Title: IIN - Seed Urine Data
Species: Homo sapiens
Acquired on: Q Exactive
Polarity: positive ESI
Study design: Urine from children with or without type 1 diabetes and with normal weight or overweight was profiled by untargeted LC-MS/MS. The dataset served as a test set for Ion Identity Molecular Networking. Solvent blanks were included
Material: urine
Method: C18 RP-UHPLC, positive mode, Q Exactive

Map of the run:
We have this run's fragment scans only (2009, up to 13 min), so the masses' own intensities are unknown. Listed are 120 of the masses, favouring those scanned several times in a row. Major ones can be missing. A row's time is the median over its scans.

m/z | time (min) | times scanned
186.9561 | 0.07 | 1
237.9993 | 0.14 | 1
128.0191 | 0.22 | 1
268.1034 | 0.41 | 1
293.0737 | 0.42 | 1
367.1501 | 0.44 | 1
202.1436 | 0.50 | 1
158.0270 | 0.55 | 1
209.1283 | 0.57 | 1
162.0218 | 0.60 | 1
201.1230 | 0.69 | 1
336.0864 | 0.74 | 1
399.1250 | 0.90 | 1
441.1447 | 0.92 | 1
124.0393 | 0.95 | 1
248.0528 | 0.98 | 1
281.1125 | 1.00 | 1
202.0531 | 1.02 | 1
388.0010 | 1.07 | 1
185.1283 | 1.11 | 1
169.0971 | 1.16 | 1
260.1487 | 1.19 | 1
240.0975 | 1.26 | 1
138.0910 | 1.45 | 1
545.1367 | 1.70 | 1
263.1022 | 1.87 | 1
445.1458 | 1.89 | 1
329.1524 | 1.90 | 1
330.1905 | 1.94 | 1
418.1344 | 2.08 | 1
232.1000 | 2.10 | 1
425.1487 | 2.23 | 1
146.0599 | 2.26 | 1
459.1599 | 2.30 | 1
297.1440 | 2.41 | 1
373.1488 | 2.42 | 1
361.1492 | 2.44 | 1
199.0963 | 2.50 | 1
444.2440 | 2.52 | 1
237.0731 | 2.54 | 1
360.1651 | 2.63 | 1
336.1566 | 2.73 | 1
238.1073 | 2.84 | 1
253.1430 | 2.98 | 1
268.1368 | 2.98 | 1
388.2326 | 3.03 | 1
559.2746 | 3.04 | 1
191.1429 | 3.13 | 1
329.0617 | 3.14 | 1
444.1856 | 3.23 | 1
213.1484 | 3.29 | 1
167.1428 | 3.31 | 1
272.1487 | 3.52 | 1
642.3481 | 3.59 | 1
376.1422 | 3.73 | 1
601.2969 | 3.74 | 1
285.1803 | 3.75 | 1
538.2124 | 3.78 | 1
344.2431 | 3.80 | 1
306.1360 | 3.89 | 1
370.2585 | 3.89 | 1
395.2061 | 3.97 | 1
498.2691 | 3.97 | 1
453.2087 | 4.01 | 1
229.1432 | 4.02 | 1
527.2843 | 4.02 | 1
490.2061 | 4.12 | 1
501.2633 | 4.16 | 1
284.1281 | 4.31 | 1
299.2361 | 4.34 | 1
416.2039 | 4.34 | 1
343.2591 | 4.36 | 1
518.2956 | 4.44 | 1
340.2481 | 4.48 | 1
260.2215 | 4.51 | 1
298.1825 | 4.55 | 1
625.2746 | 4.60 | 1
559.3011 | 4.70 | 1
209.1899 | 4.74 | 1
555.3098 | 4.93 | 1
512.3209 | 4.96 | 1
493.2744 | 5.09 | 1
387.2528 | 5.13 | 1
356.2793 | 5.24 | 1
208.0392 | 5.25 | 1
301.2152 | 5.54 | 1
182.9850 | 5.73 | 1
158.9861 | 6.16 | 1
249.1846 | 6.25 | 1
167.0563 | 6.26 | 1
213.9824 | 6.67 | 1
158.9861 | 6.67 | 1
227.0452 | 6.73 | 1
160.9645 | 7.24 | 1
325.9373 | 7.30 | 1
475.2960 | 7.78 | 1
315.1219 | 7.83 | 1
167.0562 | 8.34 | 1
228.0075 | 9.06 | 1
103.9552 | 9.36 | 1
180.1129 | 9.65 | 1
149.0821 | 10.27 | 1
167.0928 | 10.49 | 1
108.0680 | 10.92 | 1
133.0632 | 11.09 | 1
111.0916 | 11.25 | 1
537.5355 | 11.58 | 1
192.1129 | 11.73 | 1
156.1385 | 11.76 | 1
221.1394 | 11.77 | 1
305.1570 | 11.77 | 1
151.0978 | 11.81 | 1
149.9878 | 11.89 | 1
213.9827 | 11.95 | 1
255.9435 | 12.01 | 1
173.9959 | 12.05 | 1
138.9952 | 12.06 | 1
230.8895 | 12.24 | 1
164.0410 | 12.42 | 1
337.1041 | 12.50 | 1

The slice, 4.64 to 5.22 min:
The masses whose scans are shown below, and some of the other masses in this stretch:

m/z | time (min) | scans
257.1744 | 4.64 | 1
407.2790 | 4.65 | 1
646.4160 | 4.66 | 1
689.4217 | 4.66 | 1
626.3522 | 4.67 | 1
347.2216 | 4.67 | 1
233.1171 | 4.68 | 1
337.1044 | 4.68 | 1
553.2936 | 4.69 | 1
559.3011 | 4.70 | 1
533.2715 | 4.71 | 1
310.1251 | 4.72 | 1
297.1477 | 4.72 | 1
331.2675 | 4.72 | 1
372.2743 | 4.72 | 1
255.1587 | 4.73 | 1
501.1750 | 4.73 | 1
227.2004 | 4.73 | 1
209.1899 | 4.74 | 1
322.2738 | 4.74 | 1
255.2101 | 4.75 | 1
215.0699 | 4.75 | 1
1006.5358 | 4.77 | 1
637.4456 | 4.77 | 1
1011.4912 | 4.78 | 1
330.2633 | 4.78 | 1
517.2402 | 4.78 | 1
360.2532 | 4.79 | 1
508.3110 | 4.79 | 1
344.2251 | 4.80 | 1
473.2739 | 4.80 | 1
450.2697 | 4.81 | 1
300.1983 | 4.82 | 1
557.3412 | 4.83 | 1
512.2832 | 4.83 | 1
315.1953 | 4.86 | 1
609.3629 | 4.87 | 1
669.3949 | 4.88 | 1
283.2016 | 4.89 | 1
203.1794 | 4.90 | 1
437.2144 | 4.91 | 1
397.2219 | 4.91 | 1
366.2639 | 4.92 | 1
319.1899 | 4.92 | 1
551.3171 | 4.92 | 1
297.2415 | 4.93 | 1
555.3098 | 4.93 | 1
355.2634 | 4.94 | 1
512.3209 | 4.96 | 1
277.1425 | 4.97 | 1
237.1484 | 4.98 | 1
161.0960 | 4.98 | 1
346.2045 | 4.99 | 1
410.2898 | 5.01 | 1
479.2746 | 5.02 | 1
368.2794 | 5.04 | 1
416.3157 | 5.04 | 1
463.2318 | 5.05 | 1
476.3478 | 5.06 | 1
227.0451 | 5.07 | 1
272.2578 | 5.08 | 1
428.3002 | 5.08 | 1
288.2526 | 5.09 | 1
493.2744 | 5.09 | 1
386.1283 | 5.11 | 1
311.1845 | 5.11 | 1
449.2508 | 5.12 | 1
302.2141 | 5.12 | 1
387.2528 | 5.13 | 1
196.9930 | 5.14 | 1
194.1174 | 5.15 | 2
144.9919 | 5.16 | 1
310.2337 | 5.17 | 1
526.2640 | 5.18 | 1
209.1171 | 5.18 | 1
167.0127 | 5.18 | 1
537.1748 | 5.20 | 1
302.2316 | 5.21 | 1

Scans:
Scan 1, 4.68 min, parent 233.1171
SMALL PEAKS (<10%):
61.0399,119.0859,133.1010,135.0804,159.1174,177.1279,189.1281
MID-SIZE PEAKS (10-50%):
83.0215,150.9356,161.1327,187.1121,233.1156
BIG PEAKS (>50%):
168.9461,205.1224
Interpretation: The ion is C14H17O3+. A better scan would help confirm this. Confidence 0.93.
Assigned peaks: 233.1156 = C14H17O3+ precursor; 205.1224 = C13H17O2+; 189.1281 = C13H17O+; 187.1121 = C13H15O+; 177.1279 = C12H17O+; 161.1327 = C12H17+; 159.1174 = C12H15+; 135.0804 = C9H11O+; 133.1010 = C10H13+; 119.0859 = C9H11+

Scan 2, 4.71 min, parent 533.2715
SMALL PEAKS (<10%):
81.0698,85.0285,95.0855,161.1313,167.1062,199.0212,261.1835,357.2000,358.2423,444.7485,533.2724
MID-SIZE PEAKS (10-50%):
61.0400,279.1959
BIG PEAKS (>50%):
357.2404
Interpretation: Likely formula C27H42O9 ([M+Na]+, ion C27H42NaO9+). Confidence 0.96.
Assigned peaks: 533.2724 = C27H42NaO9+ precursor; 357.2404 = C21H34NaO3+; 279.1959 = C17H27O3+; 261.1835 = C15H26NaO2+; 199.0212 = C6H8NaO6+; 167.1062 = C10H15O2+; 95.0855 = C7H11+; 85.0285 = C4H5O2+; 81.0698 = C6H9+

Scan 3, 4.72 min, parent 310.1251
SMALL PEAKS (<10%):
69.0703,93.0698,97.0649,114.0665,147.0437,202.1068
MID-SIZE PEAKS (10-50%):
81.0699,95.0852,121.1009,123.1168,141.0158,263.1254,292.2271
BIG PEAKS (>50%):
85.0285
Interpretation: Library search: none. No confident formula. Fragments with one fitting formula: 123.1168 C9H15+, 121.1009 C9H13+, 97.0649 C6H9O+, 95.0852 C7H11+, 93.0698 C7H9+, 85.0285 C4H5O2+, 81.0699 C6H9+, 69.0703 C5H9+.

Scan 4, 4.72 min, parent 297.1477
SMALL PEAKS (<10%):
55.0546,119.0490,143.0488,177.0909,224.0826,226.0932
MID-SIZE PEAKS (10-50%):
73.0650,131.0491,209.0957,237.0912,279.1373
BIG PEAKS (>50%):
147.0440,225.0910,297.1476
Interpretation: Ion formula probably C19H21O3+. Confidence 0.59.
Assigned peaks: 297.1476 = C19H21O3+ precursor; 279.1373 = C19H19O2+; 237.0912 = C16H13O2+; 225.0910 = C15H13O2+; 224.0826 = C15H12O2+•; 209.0957 = C15H13O+; 177.0909 = C11H13O2+; 147.0440 = C9H7O2+; 143.0488 = C10H7O+; 131.0491 = C9H7O+; 119.0490 = C8H7O+; 73.0650 = C4H9O+; 55.0546 = C4H7+

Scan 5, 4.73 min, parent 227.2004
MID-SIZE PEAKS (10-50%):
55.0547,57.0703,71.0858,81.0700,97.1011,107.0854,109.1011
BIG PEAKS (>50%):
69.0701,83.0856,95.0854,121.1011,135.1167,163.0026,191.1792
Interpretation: The ion is C14H27O2+. May be an in-source fragment. Confidence 1.00.
Assigned peaks: 191.1792 = C14H23+; 121.1011 = C9H13+; 109.1011 = C8H13+; 107.0854 = C8H11+; 97.1011 = C7H13+; 95.0854 = C7H11+; 83.0856 = C6H11+; 81.0700 = C6H9+; 71.0858 = C5H11+; 69.0701 = C5H9+; 57.0703 = C4H9+; 55.0547 = C4H7+

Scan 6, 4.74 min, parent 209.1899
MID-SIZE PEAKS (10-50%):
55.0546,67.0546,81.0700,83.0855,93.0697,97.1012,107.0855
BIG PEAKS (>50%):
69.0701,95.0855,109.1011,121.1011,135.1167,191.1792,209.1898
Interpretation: The ion is C14H25O+. Confidence 1.00. Class: Fatty Acyls.
Assigned peaks: 209.1898 = C14H25O+ precursor; 191.1792 = C14H23+; 135.1167 = C10H15+; 121.1011 = C9H13+; 109.1011 = C8H13+; 107.0855 = C8H11+; 97.1012 = C7H13+; 95.0855 = C7H11+; 93.0697 = C7H9+; 83.0855 = C6H11+; 81.0700 = C6H9+; 69.0701 = C5H9+; 67.0546 = C5H7+; 55.0546 = C4H7+

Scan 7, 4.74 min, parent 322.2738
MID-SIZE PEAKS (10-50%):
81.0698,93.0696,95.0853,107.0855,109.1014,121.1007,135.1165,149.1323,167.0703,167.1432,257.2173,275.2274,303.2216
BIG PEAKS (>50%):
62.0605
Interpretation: NAE 18:3, C20H35NO2, [M+H]+; N-acylethanolamine by its class-specific fragments.
Assigned peaks: 167.1432 = C11H19O+; 149.1323 = C11H17+; 135.1165 = C10H15+; 121.1007 = C9H13+; 109.1014 = C8H13+; 107.0855 = C8H11+; 95.0853 = C7H11+; 93.0696 = C7H9+; 81.0698 = C6H9+; 62.0605 = C2H8NO+

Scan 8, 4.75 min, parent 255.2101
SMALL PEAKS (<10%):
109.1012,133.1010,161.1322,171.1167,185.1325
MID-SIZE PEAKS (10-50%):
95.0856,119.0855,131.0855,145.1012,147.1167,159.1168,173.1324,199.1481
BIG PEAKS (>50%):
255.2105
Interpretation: The ion is C19H27+. Confidence 1.00.
Assigned peaks: 255.2105 = C19H27+ precursor; 199.1481 = C15H19+; 185.1325 = C14H17+; 173.1324 = C13H17+; 171.1167 = C13H15+; 161.1322 = C12H17+; 159.1168 = C12H15+; 147.1167 = C11H15+; 145.1012 = C11H13+; 133.1010 = C10H13+; 131.0855 = C10H11+; 119.0855 = C9H11+; 109.1012 = C8H13+; 95.0856 = C7H11+

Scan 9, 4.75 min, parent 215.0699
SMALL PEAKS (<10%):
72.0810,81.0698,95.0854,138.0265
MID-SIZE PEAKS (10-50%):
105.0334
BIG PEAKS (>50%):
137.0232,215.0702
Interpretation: The ion is C13H11O3+. Confidence 1.00. Class: Benzene and substituted derivatives.
Assigned peaks: 215.0702 = C13H11O3+ precursor; 137.0232 = C7H5O3+; 105.0334 = C7H5O+

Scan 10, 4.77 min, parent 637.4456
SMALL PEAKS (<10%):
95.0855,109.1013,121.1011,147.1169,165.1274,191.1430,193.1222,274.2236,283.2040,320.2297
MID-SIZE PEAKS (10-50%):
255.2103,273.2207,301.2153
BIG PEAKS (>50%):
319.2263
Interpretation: The ion is C40H61O6+. Confidence 1.00.
Assigned peaks: 319.2263 = C20H31O3+; 301.2153 = C20H29O2+; 273.2207 = C19H29O+; 255.2103 = C19H27+; 165.1274 = C11H17O+; 121.1011 = C9H13+; 109.1013 = C8H13+

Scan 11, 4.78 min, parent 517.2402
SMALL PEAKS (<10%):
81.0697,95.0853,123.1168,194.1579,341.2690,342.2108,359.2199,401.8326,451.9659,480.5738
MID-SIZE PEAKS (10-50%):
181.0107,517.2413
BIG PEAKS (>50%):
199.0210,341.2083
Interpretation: Likely formula C26H38O9 ([M+Na]+, ion C26H38NaO9+). Confidence 0.95.
Assigned peaks: 517.2413 = C26H38NaO9+ precursor; 341.2083 = C20H30NaO3+; 199.0210 = C6H8NaO6+; 181.0107 = C6H6NaO5+; 95.0853 = C7H11+; 81.0697 = C6H9+

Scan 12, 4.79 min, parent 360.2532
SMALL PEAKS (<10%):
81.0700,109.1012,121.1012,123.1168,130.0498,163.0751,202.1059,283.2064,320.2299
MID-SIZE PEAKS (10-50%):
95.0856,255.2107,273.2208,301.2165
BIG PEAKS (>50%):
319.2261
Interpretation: The ion is C22H34NO3+. Confidence 0.93.
Assigned peaks: 319.2261 = C20H31O3+; 301.2165 = C20H29O2+; 273.2208 = C19H29O+; 255.2107 = C19H27+; 163.0751 = C10H11O2+; 130.0498 = C5H8NO3+; 123.1168 = C9H15+; 121.1012 = C9H13+; 95.0856 = C7H11+; 81.0700 = C6H9+

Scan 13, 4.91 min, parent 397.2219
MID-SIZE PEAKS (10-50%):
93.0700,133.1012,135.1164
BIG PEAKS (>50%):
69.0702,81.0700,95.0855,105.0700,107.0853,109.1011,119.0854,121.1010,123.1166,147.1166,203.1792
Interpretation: The ion is C21H33O7+. Confidence 1.00.
Assigned peaks: 203.1792 = C15H23+; 147.1166 = C11H15+; 135.1164 = C10H15+; 133.1012 = C10H13+; 123.1166 = C9H15+; 121.1010 = C9H13+; 119.0854 = C9H11+; 109.1011 = C8H13+; 107.0853 = C8H11+; 105.0700 = C8H9+; 95.0855 = C7H11+; 93.0700 = C7H9+; 81.0700 = C6H9+; 69.0702 = C5H9+

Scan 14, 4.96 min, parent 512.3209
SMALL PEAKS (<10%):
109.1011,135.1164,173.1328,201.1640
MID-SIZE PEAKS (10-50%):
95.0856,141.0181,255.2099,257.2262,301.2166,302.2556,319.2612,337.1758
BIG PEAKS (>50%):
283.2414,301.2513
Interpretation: Likely formula C27H42O8 ([M+NH4]+, ion C27H46NO8+). Confidence 0.95. Class: Steroids and steroid derivatives.
Ranked candidates for C27H42O8 [M+NH4]+: CC(=O)C1CCC2C3CCC4CC(OC5OC(C(=O)O)C(O)C(O)C5O)CCC4(C)C3CCC12C (in silico) (0.19); something else (0.81)
Assigned peaks: 301.2513 = C21H33O+; 301.2166 = C20H29O2+; 283.2414 = C21H31+; 257.2262 = C19H29+; 255.2099 = C19H27+; 201.1640 = C15H21+; 173.1328 = C13H17+; 141.0181 = C6H5O4+; 135.1164 = C10H15+; 109.1011 = C8H13+; 95.0856 = C7H11+

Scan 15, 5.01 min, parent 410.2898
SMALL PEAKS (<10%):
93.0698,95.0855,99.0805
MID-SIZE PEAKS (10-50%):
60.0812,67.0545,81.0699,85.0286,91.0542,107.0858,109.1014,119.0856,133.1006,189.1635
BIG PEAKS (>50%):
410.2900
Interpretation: The ion is C23H40NO5+. Confidence 0.98.
Assigned peaks: 410.2900 = C23H40NO5+ precursor; 189.1635 = C14H21+; 133.1006 = C10H13+; 119.0856 = C9H11+; 109.1014 = C8H13+; 107.0858 = C8H11+; 99.0805 = C6H11O+; 95.0855 = C7H11+; 93.0698 = C7H9+; 91.0542 = C7H7+; 85.0286 = C4H5O2+; 81.0699 = C6H9+; 67.0545 = C5H7+; 60.0812 = C3H10N+

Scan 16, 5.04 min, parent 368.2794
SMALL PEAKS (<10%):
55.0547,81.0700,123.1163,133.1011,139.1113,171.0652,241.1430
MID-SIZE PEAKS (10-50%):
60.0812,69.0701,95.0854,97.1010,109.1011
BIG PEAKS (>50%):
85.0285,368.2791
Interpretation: The ion is C21H38NO4+. Confidence 1.00. Class: Fatty Acyls.
Assigned peaks: 368.2791 = C21H38NO4+ precursor; 171.0652 = C8H11O4+; 133.1011 = C10H13+; 109.1011 = C8H13+; 97.1010 = C7H13+; 95.0854 = C7H11+; 85.0285 = C4H5O2+; 81.0700 = C6H9+; 69.0701 = C5H9+; 60.0812 = C3H10N+

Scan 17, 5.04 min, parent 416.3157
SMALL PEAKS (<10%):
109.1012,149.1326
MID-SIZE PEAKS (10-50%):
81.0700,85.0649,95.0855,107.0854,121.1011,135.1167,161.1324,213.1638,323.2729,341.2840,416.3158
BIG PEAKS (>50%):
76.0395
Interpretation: The ion is C26H42NO3+. Confidence 1.00. Class: Steroids and steroid derivatives.
Assigned peaks: 416.3158 = C26H42NO3+ precursor; 341.2840 = C24H37O+; 323.2729 = C24H35+; 213.1638 = C16H21+; 161.1324 = C12H17+; 149.1326 = C11H17+; 135.1167 = C10H15+; 121.1011 = C9H13+; 109.1012 = C8H13+; 107.0854 = C8H11+; 95.0855 = C7H11+; 85.0649 = C5H9O+; 81.0700 = C6H9+; 76.0395 = C2H6NO2+

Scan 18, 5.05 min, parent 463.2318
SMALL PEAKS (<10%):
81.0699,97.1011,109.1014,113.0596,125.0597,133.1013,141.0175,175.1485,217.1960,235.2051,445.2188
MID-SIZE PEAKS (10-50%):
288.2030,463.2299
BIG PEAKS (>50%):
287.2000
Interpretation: Ion formula probably C25H35O8+. Confidence 0.81.
Assigned peaks: 463.2299 = C25H35O8+ precursor; 287.2000 = C19H27O2+; 141.0175 = C6H5O4+; 113.0596 = C6H9O2+; 81.0699 = C6H9+

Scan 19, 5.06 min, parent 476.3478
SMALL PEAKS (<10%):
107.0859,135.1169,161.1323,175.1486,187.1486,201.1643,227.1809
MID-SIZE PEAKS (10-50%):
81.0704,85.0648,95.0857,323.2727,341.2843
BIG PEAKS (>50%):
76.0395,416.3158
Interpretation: Likely formula C27H45N3O4 ([M+H]+, ion C27H46N3O4+). Confidence 0.96. Class: Steroids and steroid derivatives.
Ranked candidates for C27H45N3O4 [M+H]+: CC(CCC(=O)NCC(=O)O)C1CCC2C3CCC4CC(NC(N)=O)CCC4(C)C3CCC12C (in silico) (0.15); something else (0.85)
Assigned peaks: 416.3158 = C26H42NO3+; 341.2843 = C24H37O+; 323.2727 = C24H35+; 201.1643 = C15H21+; 187.1486 = C14H19+; 175.1486 = C13H19+; 161.1323 = C12H17+; 135.1169 = C10H15+; 107.0859 = C8H11+; 95.0857 = C7H11+; 85.0648 = C5H9O+; 81.0704 = C6H9+; 76.0395 = C2H6NO2+

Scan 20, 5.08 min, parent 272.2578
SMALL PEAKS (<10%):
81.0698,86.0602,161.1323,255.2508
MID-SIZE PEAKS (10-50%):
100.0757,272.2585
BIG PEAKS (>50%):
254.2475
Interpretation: Likely formula C16H33NO2 ([M+H]+, ion C16H34NO2+). Confidence 0.81.
Ranked candidates for C16H33NO2 [M+H]+: CCCCCCCCCCCCN1CCOC(O)C1 (in silico) (0.11); something else (0.89)
Assigned peaks: 272.2585 = C16H34NO2+ precursor; 254.2475 = C16H32NO+; 100.0757 = C5H10NO+; 86.0602 = C4H8NO+

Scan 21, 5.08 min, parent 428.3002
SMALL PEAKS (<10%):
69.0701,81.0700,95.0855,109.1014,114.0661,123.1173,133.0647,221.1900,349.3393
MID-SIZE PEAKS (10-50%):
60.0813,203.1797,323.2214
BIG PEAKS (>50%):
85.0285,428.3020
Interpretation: Lipid: CAR 16:2;O2 (C23H41NO6, [M+H]+).
Assigned peaks: 428.3020 = C23H42NO6+ precursor; 323.2214 = C19H31O4+; 221.1900 = C15H25O+; 203.1797 = C15H23+; 133.0647 = C9H9O+; 123.1173 = C9H15+; 109.1014 = C8H13+; 95.0855 = C7H11+; 85.0285 = C4H5O2+; 81.0700 = C6H9+; 69.0701 = C5H9+; 60.0813 = C3H10N+

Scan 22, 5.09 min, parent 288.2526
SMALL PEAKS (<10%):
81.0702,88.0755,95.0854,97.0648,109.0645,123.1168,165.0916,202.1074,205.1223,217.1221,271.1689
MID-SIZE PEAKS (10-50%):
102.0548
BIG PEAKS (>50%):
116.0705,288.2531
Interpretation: [M+H]+ of C16H33NO3; a weak lead is 2-(dodecylamino)-3-hydroxybutanoic acid, CCCCCCCCCCCCNC(C(=O)O)C(C)O or something close to it. Confidence 0.57.
Assigned peaks: 288.2531 = C16H34NO3+ precursor; 123.1168 = C9H15+; 116.0705 = C5H10NO2+; 109.0645 = C7H9O+; 102.0548 = C4H8NO2+; 97.0648 = C6H9O+; 95.0854 = C7H11+

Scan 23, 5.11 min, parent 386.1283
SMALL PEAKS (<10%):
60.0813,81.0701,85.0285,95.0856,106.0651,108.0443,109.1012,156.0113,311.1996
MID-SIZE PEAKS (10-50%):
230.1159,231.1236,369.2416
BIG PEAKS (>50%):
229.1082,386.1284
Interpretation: Likely formula C18H19N5O3S ([M+H]+, ion C18H20N5O3S+). Confidence 0.94. Class: Benzene and substituted derivatives.
Assigned peaks: 386.1284 = C18H20N5O3S+ precursor; 231.1236 = C12H15N4O+; 230.1159 = C12H14N4O+•; 229.1082 = C12H13N4O+; 156.0113 = C6H6NO2S+; 109.1012 = C8H13+; 108.0443 = C6H6NO+; 106.0651 = C7H8N+; 95.0856 = C7H11+; 85.0285 = C4H5O2+; 81.0701 = C6H9+; 60.0813 = C3H10N+

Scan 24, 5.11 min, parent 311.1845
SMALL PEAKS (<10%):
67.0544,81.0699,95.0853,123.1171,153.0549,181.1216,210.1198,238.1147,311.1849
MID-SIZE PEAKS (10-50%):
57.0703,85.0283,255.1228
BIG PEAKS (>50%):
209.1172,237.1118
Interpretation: Ion formula probably C17H27O5+. Confidence 0.83.
Assigned peaks: 311.1849 = C17H27O5+ precursor; 255.1228 = C13H19O5+; 237.1118 = C13H17O4+; 209.1172 = C12H17O3+; 181.1216 = C11H17O2+; 153.0549 = C8H9O3+; 123.1171 = C9H15+; 85.0283 = C4H5O2+; 57.0703 = C4H9+

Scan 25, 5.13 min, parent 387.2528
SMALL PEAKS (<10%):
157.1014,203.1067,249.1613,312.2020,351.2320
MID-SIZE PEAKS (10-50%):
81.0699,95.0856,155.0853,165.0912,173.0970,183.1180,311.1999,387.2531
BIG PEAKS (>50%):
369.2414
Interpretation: Likely formula C24H34O4 ([M+H]+, ion C24H35O4+). Confidence 0.77.
Ranked candidates for C24H34O4 [M+H]+: 12alpha-hydroxy-3-oxochola-4,6-dien-24-oate, CC(CCC(=O)O)C1CCC2C3C=CC4=CC(=O)CCC4(C)C3CC(O)C12C (0.31); CC(CCC(=O)O)C1CCC2C3C(=O)C=C4C=C(O)CCC4(C)C3CCC12C (0.04); something else (0.65)
Assigned peaks: 387.2531 = C24H35O4+ precursor; 369.2414 = C24H33O3+; 351.2320 = C24H31O2+; 311.1999 = C21H27O2+; 203.1067 = C13H15O2+; 173.0970 = C12H13O+; 165.0912 = C10H13O2+; 157.1014 = C12H13+; 155.0853 = C12H11+; 95.0856 = C7H11+; 81.0699 = C6H9+

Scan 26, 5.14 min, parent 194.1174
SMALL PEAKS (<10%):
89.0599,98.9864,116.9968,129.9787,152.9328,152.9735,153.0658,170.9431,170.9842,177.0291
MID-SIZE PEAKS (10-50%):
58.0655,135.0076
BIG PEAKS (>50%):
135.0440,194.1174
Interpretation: Likely formula C11H15NO2 ([M+H]+, ion C11H16NO2+). Confidence 0.84.
Assigned peaks: 194.1174 = C11H16NO2+ precursor; 135.0440 = C8H7O2+; 58.0655 = C3H8N+

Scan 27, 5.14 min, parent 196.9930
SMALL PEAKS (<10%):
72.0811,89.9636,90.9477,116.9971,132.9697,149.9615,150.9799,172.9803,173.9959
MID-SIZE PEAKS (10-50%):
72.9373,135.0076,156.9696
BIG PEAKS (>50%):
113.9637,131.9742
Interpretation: Reads as inorganic or metal-containing ion. Confidence 0.80.

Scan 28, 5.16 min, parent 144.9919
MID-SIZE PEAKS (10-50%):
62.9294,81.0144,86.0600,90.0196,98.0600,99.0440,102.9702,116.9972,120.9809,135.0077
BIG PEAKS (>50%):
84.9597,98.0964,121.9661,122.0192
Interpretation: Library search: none. No confident formula. Losses from the precursor: CO to 116.9972.

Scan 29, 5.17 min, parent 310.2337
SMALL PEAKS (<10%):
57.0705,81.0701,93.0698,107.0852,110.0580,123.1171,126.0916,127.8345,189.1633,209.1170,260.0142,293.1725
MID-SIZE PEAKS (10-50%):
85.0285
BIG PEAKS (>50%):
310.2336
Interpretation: Elutes with scan 22, and together they fit one molecule, C16H33NO3, as [M+H]+ there and [M+Na]+ here. So this ion is probably C16H33NNaO3+.
Assigned peaks: 310.2336 = C16H33NNaO3+ precursor; 189.1633 = C14H21+; 126.0916 = C7H12NO+; 123.1171 = C9H15+; 110.0580 = C4H9NNaO+; 107.0852 = C8H11+; 93.0698 = C7H9+; 85.0285 = C4H5O2+; 81.0701 = C6H9+; 57.0705 = C4H9+

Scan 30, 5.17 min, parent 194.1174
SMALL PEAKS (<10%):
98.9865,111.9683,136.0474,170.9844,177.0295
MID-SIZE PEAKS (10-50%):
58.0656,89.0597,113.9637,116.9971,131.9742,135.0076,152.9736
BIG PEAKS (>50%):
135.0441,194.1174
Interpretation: Likely formula C11H15NO2 ([M+H]+, ion C11H16NO2+).

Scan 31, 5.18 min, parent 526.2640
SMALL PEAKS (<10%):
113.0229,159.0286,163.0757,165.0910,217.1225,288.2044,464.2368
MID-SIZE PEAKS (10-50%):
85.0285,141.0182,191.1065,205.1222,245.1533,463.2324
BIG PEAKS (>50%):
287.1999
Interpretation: Likely formula C26H36O10 ([M+NH4]+, ion C26H40NO10+). Confidence 0.88. Class: Prenol lipids.
Assigned peaks: 463.2324 = C25H35O8+; 287.1999 = C19H27O2+; 245.1533 = C16H21O2+; 217.1225 = C14H17O2+; 205.1222 = C13H17O2+; 191.1065 = C12H15O2+; 165.0910 = C10H13O2+; 163.0757 = C10H11O2+; 159.0286 = C6H7O5+; 141.0182 = C6H5O4+; 113.0229 = C5H5O3+; 85.0285 = C4H5O2+

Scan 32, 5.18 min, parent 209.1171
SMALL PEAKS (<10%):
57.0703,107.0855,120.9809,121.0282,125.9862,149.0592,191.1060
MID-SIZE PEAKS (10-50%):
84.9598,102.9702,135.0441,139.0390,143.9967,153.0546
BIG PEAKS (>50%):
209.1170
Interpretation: The ion is C12H17O3+. Confidence 1.00.
Ranked candidates for C12H16O3 [M+H]+: 1-(2,4-dihydroxyphenyl)-3-methylpentan-1-one, CCC(C)CC(=O)c1ccc(O)cc1O (0.10); 1-(2,4-dihydroxyphenyl)-3,3-dimethylbutan-1-one, CC(C)(C)CC(=O)c1ccc(O)cc1O (0.03); something else (0.87)
Assigned peaks: 209.1170 = C12H17O3+ precursor; 191.1060 = C12H15O2+; 153.0546 = C8H9O3+; 149.0592 = C9H9O2+; 139.0390 = C7H7O3+; 135.0441 = C8H7O2+; 121.0282 = C7H5O2+; 107.0855 = C8H11+; 57.0703 = C4H9+

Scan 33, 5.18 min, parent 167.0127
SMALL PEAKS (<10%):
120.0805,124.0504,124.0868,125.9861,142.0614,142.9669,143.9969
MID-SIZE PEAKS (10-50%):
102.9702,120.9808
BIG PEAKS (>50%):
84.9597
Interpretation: Reads as inorganic or metal-containing ion. Confidence 0.80.

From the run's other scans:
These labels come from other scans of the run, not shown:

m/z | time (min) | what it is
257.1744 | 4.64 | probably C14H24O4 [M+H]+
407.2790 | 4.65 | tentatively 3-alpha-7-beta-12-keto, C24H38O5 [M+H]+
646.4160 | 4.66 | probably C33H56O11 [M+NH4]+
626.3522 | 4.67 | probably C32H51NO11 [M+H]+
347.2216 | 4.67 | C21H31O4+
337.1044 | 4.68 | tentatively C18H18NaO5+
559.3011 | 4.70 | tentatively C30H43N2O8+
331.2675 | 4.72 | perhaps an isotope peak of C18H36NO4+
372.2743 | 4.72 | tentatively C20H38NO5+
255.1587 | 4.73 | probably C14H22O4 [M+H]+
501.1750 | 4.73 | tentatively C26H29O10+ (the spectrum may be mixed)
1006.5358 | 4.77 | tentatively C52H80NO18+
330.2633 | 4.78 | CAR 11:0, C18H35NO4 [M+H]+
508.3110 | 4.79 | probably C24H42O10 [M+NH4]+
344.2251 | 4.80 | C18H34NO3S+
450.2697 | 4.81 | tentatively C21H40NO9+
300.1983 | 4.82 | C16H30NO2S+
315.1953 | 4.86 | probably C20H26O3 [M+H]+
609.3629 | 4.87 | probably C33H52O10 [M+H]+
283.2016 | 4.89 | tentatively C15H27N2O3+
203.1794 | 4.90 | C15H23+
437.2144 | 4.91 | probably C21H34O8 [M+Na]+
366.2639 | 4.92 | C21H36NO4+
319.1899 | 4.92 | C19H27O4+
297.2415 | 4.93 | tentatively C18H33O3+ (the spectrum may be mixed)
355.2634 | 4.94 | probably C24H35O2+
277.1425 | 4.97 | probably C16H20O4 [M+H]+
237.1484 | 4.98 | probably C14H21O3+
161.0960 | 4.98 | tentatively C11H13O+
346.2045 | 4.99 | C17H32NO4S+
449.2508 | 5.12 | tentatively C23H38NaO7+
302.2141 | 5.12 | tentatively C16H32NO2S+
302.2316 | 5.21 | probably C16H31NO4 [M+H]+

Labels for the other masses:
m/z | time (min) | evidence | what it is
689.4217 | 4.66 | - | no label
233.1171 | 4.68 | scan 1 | probably C14H17O3+
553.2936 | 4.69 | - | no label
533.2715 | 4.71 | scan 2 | probably C27H42O9 [M+Na]+
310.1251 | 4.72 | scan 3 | no label
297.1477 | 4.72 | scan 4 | tentatively C19H21O3+
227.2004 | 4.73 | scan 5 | C14H27O2+
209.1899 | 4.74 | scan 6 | C14H25O+
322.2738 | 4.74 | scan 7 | NAE 18:3, C20H35NO2 [M+H]+
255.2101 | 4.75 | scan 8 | C19H27+
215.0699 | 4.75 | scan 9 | C13H11O3+
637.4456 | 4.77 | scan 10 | C40H61O6+
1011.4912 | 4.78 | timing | probably [2M+Na]+ of the molecule that gives 517.2402 (C26H38O9)
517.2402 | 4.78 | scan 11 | probably C26H38O9 [M+Na]+
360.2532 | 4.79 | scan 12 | C22H34NO3+
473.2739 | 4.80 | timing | probably [M+H-H2O]+ of the molecule that gives 508.3110 (C24H42O10)
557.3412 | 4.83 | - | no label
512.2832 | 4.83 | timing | probably [M+NH4]+ of the molecule that gives 517.2402 (C26H38O9)
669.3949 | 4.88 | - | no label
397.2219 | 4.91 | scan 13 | C21H33O7+
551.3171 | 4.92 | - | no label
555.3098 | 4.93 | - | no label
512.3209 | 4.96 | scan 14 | probably C27H42O8 [M+NH4]+
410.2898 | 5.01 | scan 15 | C23H40NO5+
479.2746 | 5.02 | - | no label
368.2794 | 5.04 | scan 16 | C21H38NO4+
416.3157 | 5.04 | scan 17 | C26H42NO3+
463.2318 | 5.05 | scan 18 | tentatively C25H35O8+
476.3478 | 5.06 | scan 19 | probably C27H45N3O4 [M+H]+
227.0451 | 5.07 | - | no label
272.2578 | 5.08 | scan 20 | probably C16H33NO2 [M+H]+
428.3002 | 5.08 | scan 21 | CAR 16:2;O2, C23H41NO6 [M+H]+
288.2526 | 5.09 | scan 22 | tentatively 2-(dodecylamino)-3-hydroxybutanoic acid or an isomer, C16H33NO3 [M+H]+
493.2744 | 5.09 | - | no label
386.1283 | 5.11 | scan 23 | probably C18H19N5O3S [M+H]+
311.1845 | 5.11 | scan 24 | tentatively C17H27O5+
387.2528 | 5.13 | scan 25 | probably C24H34O4 [M+H]+
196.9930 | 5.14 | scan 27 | probably an inorganic or metal-containing ion
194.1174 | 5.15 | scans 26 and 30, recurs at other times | probably C11H15NO2 [M+H]+ (perhaps background, or a peak's tail)
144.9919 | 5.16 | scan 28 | no label
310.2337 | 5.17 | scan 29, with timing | probably [M+Na]+ of the molecule that gives 288.2526 (tentatively 2-(dodecylamino)-3-hydroxybutanoic acid or an isomer)
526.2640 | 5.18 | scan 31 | probably C26H36O10 [M+NH4]+
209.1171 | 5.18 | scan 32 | C12H17O3+
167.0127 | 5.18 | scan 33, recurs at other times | probably an inorganic or metal-containing ion (perhaps background, or a peak's tail)
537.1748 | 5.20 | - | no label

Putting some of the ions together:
- At 4.78 min, 3 masses probably come from one molecule, C26H38O9: 517.2402 [M+Na]+, 512.2832 [M+NH4]+ and 1011.4912 [2M+Na]+.
- At 4.79 min, 2 masses probably come from one molecule, C24H42O10: 508.3110 [M+NH4]+ and 473.2739 [M+H-H2O]+.
- At 5.09 min, 2 masses probably come from one molecule, tentatively 2-(dodecylamino)-3-hydroxybutanoic acid or an isomer (C16H33NO3): 288.2526 [M+H]+ and 310.2337 [M+Na]+.